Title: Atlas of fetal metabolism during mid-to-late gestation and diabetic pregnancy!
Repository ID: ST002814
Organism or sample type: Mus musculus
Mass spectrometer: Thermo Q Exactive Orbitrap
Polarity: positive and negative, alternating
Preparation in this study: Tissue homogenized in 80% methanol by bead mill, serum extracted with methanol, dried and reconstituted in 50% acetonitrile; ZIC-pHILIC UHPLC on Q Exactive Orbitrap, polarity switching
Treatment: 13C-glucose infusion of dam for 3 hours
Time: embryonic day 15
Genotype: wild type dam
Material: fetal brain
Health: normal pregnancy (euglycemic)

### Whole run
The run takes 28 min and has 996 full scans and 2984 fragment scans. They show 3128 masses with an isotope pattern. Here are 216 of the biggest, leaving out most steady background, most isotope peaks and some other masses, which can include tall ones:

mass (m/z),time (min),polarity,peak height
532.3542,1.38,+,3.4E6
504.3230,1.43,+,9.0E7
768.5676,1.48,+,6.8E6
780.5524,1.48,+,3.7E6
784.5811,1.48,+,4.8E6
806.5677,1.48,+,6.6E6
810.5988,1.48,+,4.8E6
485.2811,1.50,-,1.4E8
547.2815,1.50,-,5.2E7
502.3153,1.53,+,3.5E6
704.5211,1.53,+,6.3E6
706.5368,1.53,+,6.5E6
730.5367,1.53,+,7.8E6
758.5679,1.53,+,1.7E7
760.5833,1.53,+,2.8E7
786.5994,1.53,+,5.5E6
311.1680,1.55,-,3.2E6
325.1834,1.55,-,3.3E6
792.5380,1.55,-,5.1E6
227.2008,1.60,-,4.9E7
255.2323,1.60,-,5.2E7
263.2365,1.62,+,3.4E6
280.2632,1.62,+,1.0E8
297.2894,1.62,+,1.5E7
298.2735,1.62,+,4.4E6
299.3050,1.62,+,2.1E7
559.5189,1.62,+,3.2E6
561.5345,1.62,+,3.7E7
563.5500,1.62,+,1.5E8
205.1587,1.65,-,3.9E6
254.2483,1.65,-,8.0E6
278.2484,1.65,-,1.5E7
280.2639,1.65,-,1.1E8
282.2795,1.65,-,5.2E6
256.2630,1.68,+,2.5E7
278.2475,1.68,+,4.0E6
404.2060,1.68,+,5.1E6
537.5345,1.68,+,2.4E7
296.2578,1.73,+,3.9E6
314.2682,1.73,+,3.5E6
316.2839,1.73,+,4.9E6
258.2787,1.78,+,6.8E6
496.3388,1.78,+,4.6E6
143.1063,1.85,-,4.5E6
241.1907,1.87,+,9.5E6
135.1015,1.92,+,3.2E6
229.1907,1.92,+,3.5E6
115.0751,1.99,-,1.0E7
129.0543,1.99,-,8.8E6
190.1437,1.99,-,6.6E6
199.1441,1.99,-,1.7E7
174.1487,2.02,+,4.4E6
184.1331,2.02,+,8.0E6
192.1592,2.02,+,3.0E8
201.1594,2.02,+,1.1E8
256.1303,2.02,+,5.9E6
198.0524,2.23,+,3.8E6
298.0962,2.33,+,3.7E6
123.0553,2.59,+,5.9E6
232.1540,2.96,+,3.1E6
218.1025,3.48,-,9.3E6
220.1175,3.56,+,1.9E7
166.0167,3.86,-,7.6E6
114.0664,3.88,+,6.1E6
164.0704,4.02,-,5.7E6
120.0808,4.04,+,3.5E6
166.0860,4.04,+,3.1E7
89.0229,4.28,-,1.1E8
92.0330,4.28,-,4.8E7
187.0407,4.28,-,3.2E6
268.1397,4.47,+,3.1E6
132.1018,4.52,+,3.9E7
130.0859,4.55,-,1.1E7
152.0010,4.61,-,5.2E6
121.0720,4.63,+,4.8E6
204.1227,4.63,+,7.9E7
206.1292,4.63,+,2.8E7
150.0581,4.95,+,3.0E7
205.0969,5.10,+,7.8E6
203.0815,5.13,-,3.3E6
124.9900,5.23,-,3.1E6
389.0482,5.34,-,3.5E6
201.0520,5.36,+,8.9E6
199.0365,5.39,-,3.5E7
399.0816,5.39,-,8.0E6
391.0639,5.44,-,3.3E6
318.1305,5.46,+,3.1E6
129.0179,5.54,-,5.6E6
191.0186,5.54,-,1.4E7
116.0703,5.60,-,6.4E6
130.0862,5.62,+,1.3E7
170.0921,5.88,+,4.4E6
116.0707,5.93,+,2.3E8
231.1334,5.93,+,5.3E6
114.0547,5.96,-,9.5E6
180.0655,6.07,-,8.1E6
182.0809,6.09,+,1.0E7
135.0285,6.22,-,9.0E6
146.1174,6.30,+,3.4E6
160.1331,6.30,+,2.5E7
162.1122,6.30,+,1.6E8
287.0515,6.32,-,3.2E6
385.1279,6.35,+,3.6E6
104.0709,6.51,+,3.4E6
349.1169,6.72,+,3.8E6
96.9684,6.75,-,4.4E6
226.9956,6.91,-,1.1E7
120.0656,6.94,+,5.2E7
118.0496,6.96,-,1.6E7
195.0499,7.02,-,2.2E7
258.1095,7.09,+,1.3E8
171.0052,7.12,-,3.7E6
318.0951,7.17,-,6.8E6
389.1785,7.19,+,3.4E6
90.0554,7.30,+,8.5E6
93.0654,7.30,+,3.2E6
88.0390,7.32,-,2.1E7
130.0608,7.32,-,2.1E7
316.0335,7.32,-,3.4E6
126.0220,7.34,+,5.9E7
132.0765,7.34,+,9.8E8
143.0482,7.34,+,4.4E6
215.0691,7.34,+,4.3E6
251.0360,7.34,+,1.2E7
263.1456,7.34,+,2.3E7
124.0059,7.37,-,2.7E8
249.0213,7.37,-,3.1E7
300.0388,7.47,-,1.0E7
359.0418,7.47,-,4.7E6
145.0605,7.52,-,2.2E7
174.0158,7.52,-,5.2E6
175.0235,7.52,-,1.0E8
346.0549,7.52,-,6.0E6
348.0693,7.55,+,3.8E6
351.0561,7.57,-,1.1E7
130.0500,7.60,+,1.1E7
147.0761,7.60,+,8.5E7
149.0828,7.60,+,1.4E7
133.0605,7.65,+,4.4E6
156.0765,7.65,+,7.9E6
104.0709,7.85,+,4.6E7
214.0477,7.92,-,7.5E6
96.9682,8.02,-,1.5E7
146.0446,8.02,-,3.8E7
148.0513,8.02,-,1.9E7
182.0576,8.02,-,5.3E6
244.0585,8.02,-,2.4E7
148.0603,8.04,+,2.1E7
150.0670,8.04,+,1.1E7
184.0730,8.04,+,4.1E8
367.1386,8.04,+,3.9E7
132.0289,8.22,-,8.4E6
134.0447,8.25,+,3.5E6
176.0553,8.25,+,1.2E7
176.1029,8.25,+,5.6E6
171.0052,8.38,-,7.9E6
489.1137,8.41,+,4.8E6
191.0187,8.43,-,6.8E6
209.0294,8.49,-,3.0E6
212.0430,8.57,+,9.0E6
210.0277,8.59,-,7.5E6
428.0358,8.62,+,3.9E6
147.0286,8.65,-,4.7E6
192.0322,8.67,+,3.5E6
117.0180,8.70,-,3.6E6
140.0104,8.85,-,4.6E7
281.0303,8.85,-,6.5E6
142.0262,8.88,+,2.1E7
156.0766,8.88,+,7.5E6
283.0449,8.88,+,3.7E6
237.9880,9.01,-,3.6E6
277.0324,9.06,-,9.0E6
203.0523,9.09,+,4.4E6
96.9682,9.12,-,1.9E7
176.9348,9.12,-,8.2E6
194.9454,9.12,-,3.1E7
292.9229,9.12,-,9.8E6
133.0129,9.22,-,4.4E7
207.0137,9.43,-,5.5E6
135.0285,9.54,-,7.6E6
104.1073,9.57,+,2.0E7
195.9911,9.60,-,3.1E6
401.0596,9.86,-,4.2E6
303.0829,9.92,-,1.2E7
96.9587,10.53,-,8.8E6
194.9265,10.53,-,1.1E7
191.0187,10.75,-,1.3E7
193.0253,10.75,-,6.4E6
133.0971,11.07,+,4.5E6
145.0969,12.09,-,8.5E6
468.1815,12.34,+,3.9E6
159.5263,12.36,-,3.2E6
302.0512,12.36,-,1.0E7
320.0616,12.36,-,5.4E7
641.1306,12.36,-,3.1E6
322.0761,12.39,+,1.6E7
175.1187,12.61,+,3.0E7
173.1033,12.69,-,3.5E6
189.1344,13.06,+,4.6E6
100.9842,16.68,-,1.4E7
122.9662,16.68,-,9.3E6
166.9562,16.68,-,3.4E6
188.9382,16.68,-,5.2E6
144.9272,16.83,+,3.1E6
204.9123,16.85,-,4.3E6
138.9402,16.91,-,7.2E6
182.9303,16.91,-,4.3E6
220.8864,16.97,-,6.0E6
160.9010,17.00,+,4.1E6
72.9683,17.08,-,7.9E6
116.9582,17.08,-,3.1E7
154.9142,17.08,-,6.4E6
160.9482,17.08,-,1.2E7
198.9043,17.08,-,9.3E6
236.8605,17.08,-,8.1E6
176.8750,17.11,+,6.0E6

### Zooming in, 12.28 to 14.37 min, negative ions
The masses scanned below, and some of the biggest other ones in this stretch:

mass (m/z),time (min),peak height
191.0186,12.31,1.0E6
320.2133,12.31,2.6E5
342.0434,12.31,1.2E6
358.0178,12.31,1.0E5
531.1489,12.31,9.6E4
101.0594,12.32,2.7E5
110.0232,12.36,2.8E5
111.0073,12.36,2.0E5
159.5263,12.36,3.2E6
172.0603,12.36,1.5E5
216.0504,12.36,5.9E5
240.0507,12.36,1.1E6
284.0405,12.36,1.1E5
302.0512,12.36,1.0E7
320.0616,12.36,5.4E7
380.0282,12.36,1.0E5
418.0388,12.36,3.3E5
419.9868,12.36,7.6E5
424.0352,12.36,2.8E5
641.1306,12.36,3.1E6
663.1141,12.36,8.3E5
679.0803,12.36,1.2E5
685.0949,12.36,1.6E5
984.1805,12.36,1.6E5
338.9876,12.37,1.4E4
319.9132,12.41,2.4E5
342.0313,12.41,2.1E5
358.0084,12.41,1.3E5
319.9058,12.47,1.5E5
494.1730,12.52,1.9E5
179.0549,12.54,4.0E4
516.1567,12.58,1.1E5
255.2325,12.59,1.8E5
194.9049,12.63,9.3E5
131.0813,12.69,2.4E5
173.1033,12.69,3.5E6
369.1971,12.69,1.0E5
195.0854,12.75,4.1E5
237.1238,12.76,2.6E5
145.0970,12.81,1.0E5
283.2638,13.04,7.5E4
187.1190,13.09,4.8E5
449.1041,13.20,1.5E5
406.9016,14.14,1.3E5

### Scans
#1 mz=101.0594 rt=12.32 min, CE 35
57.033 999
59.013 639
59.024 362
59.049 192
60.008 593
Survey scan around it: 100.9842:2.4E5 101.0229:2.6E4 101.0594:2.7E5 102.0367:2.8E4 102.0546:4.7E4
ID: Mass differences fit C2H2O to 59.049, C3H6 to 59.013.

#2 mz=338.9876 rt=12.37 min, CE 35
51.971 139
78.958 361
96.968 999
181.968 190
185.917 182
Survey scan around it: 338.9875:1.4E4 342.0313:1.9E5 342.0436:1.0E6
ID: Likely formula C6H14O12P2 ([M-H]-, ion C6H13O12P2-).

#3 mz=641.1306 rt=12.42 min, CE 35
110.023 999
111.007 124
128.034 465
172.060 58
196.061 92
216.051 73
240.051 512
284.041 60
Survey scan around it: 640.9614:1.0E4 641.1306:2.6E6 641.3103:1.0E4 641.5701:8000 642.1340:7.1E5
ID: The ion is C22H29N2O20-. Another ion of the same compound would help confirm this.

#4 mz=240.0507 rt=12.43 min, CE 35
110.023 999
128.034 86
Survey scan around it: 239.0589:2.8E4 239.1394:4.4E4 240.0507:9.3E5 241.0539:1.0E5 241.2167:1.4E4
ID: Appears at about the same time as scan 3, which has this ion among its fragments, so it may be a piece formed before the scan. From this scan alone: The ion is C10H10NO6-. This scan alone may not settle the call.

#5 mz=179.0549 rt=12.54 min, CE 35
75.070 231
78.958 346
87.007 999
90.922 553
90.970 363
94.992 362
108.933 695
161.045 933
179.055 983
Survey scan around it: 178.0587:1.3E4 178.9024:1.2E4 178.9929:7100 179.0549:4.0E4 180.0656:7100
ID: Ion formula probably C6H11O6-. This scan alone may not settle the call.

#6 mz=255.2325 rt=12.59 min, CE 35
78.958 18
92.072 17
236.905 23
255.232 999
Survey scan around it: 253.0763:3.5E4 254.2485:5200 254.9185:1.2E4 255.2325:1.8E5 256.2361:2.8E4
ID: The ion is C16H31O2-.

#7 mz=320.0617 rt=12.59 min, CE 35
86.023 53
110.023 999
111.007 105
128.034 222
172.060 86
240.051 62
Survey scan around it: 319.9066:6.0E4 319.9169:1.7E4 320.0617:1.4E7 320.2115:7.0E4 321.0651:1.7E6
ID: The ion is C11H14NO10-. Another ion of the same compound would help confirm this.

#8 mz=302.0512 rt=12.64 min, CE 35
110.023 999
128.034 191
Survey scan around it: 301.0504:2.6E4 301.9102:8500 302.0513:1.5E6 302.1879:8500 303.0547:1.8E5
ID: Ion formula probably C11H12NO9-. Another ion of the same compound would help confirm this.

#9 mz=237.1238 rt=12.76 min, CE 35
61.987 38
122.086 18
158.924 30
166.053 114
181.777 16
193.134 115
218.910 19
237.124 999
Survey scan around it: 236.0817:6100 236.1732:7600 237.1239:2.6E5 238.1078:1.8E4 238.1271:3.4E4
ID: Ion formula probably C12H17N2O3-. This scan alone may not settle the call.

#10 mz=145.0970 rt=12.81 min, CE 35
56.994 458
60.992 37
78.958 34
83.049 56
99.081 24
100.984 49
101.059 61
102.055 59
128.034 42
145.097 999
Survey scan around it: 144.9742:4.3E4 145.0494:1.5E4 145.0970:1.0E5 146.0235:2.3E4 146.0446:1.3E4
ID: Ion formula probably C6H13N2O2-. May be an in-source fragment.

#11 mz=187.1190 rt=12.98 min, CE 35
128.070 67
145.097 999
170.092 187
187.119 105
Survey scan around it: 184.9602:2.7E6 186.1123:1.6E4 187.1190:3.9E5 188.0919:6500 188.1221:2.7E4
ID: [M-H]- of C7H16N4O2; best candidate, uncertain: Homoarginine, N=C(N)NCCCCC(N)C(=O)O.

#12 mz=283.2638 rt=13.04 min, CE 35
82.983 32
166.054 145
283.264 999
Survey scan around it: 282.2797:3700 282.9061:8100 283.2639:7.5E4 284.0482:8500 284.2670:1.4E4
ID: The ion is C18H35O2-. This scan alone may not settle the call.

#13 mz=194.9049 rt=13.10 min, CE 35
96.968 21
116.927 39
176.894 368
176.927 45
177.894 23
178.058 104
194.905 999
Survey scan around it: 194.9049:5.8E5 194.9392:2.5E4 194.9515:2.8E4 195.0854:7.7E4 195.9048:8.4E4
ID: Likely inorganic or metal-containing ion. (p = 0.80)

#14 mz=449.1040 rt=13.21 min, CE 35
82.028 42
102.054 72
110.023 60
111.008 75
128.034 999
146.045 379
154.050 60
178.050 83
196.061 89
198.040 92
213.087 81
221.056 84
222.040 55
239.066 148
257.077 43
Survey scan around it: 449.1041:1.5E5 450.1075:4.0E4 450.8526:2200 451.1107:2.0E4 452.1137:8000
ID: Ion formula probably C16H21N2O13-.

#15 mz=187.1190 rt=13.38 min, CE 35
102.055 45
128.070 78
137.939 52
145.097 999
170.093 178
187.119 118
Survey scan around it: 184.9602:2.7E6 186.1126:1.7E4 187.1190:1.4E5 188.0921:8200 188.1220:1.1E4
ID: [M-H]- of C7H16N4O2; best candidate, uncertain: Homoarginine, N=C(N)NCCCCC(N)C(=O)O.

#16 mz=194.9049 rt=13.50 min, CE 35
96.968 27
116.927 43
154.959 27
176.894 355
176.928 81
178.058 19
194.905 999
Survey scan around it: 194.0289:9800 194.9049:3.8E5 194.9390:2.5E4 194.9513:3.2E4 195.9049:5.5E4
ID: Likely inorganic or metal-containing ion. (p = 0.80)

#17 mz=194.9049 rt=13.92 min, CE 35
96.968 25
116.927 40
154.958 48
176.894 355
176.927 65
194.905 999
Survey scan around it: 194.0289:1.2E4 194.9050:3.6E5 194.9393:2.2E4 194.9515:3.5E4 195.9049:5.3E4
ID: Likely inorganic or metal-containing ion. (p = 0.80)

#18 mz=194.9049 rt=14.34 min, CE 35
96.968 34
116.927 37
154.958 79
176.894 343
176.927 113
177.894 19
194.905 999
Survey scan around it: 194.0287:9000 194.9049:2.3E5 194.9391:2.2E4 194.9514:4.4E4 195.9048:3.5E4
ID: Likely inorganic or metal-containing ion. (p = 0.80)

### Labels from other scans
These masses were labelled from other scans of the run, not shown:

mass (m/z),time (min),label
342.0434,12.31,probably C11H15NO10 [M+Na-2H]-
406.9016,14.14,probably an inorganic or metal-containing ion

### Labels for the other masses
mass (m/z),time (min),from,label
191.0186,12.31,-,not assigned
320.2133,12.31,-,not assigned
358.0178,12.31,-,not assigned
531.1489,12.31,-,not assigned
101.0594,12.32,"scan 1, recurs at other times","not assigned (perhaps background, or a peak's tail)"
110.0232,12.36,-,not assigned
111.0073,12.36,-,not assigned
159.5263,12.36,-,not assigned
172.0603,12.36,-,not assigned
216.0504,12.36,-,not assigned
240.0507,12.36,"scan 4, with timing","C10H10NO6-, probably an in-source fragment of the molecule that gives 641.1306 (C22H29N2O20-)"
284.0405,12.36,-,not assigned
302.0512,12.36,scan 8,tentatively C11H12NO9-
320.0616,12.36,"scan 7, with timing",probably [M-H]- of the molecule that gives 342.0434 (C11H15NO10)
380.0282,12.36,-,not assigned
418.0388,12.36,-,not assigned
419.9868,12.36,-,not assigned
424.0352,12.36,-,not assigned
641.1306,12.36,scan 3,probably C22H29N2O20-
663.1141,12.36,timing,probably [2M+Na-2H]- of the molecule that gives 342.0434 (C11H15NO10)
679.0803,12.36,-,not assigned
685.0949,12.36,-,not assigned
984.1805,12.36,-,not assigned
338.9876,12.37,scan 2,probably C6H14O12P2 [M-H]-
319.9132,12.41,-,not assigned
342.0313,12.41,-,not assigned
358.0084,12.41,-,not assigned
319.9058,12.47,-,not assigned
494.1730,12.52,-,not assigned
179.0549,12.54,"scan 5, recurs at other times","tentatively C6H11O6- (perhaps background, or a peak's tail)"
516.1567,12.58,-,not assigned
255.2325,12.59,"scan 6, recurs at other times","probably C16H31O2- (perhaps background, or a peak's tail)"
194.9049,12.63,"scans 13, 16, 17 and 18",probably an inorganic or metal-containing ion
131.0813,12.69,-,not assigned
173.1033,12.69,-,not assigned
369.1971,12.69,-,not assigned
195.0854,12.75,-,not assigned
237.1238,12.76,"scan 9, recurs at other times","tentatively C12H17N2O3- (perhaps background, or a peak's tail)"
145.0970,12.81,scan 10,tentatively C6H13N2O2-
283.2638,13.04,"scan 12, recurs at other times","probably C18H35O2- (perhaps background, or a peak's tail)"
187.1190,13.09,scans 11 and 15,"tentatively Homoarginine, C7H16N4O2 [M-H]-"
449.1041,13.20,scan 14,tentatively C16H21N2O13-

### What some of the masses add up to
- At 12.31 min, 3 masses probably come from one molecule, C11H15NO10: 342.0434 [M+Na-2H]-, 320.0616 [M-H]- and 663.1141 [2M+Na-2H]-.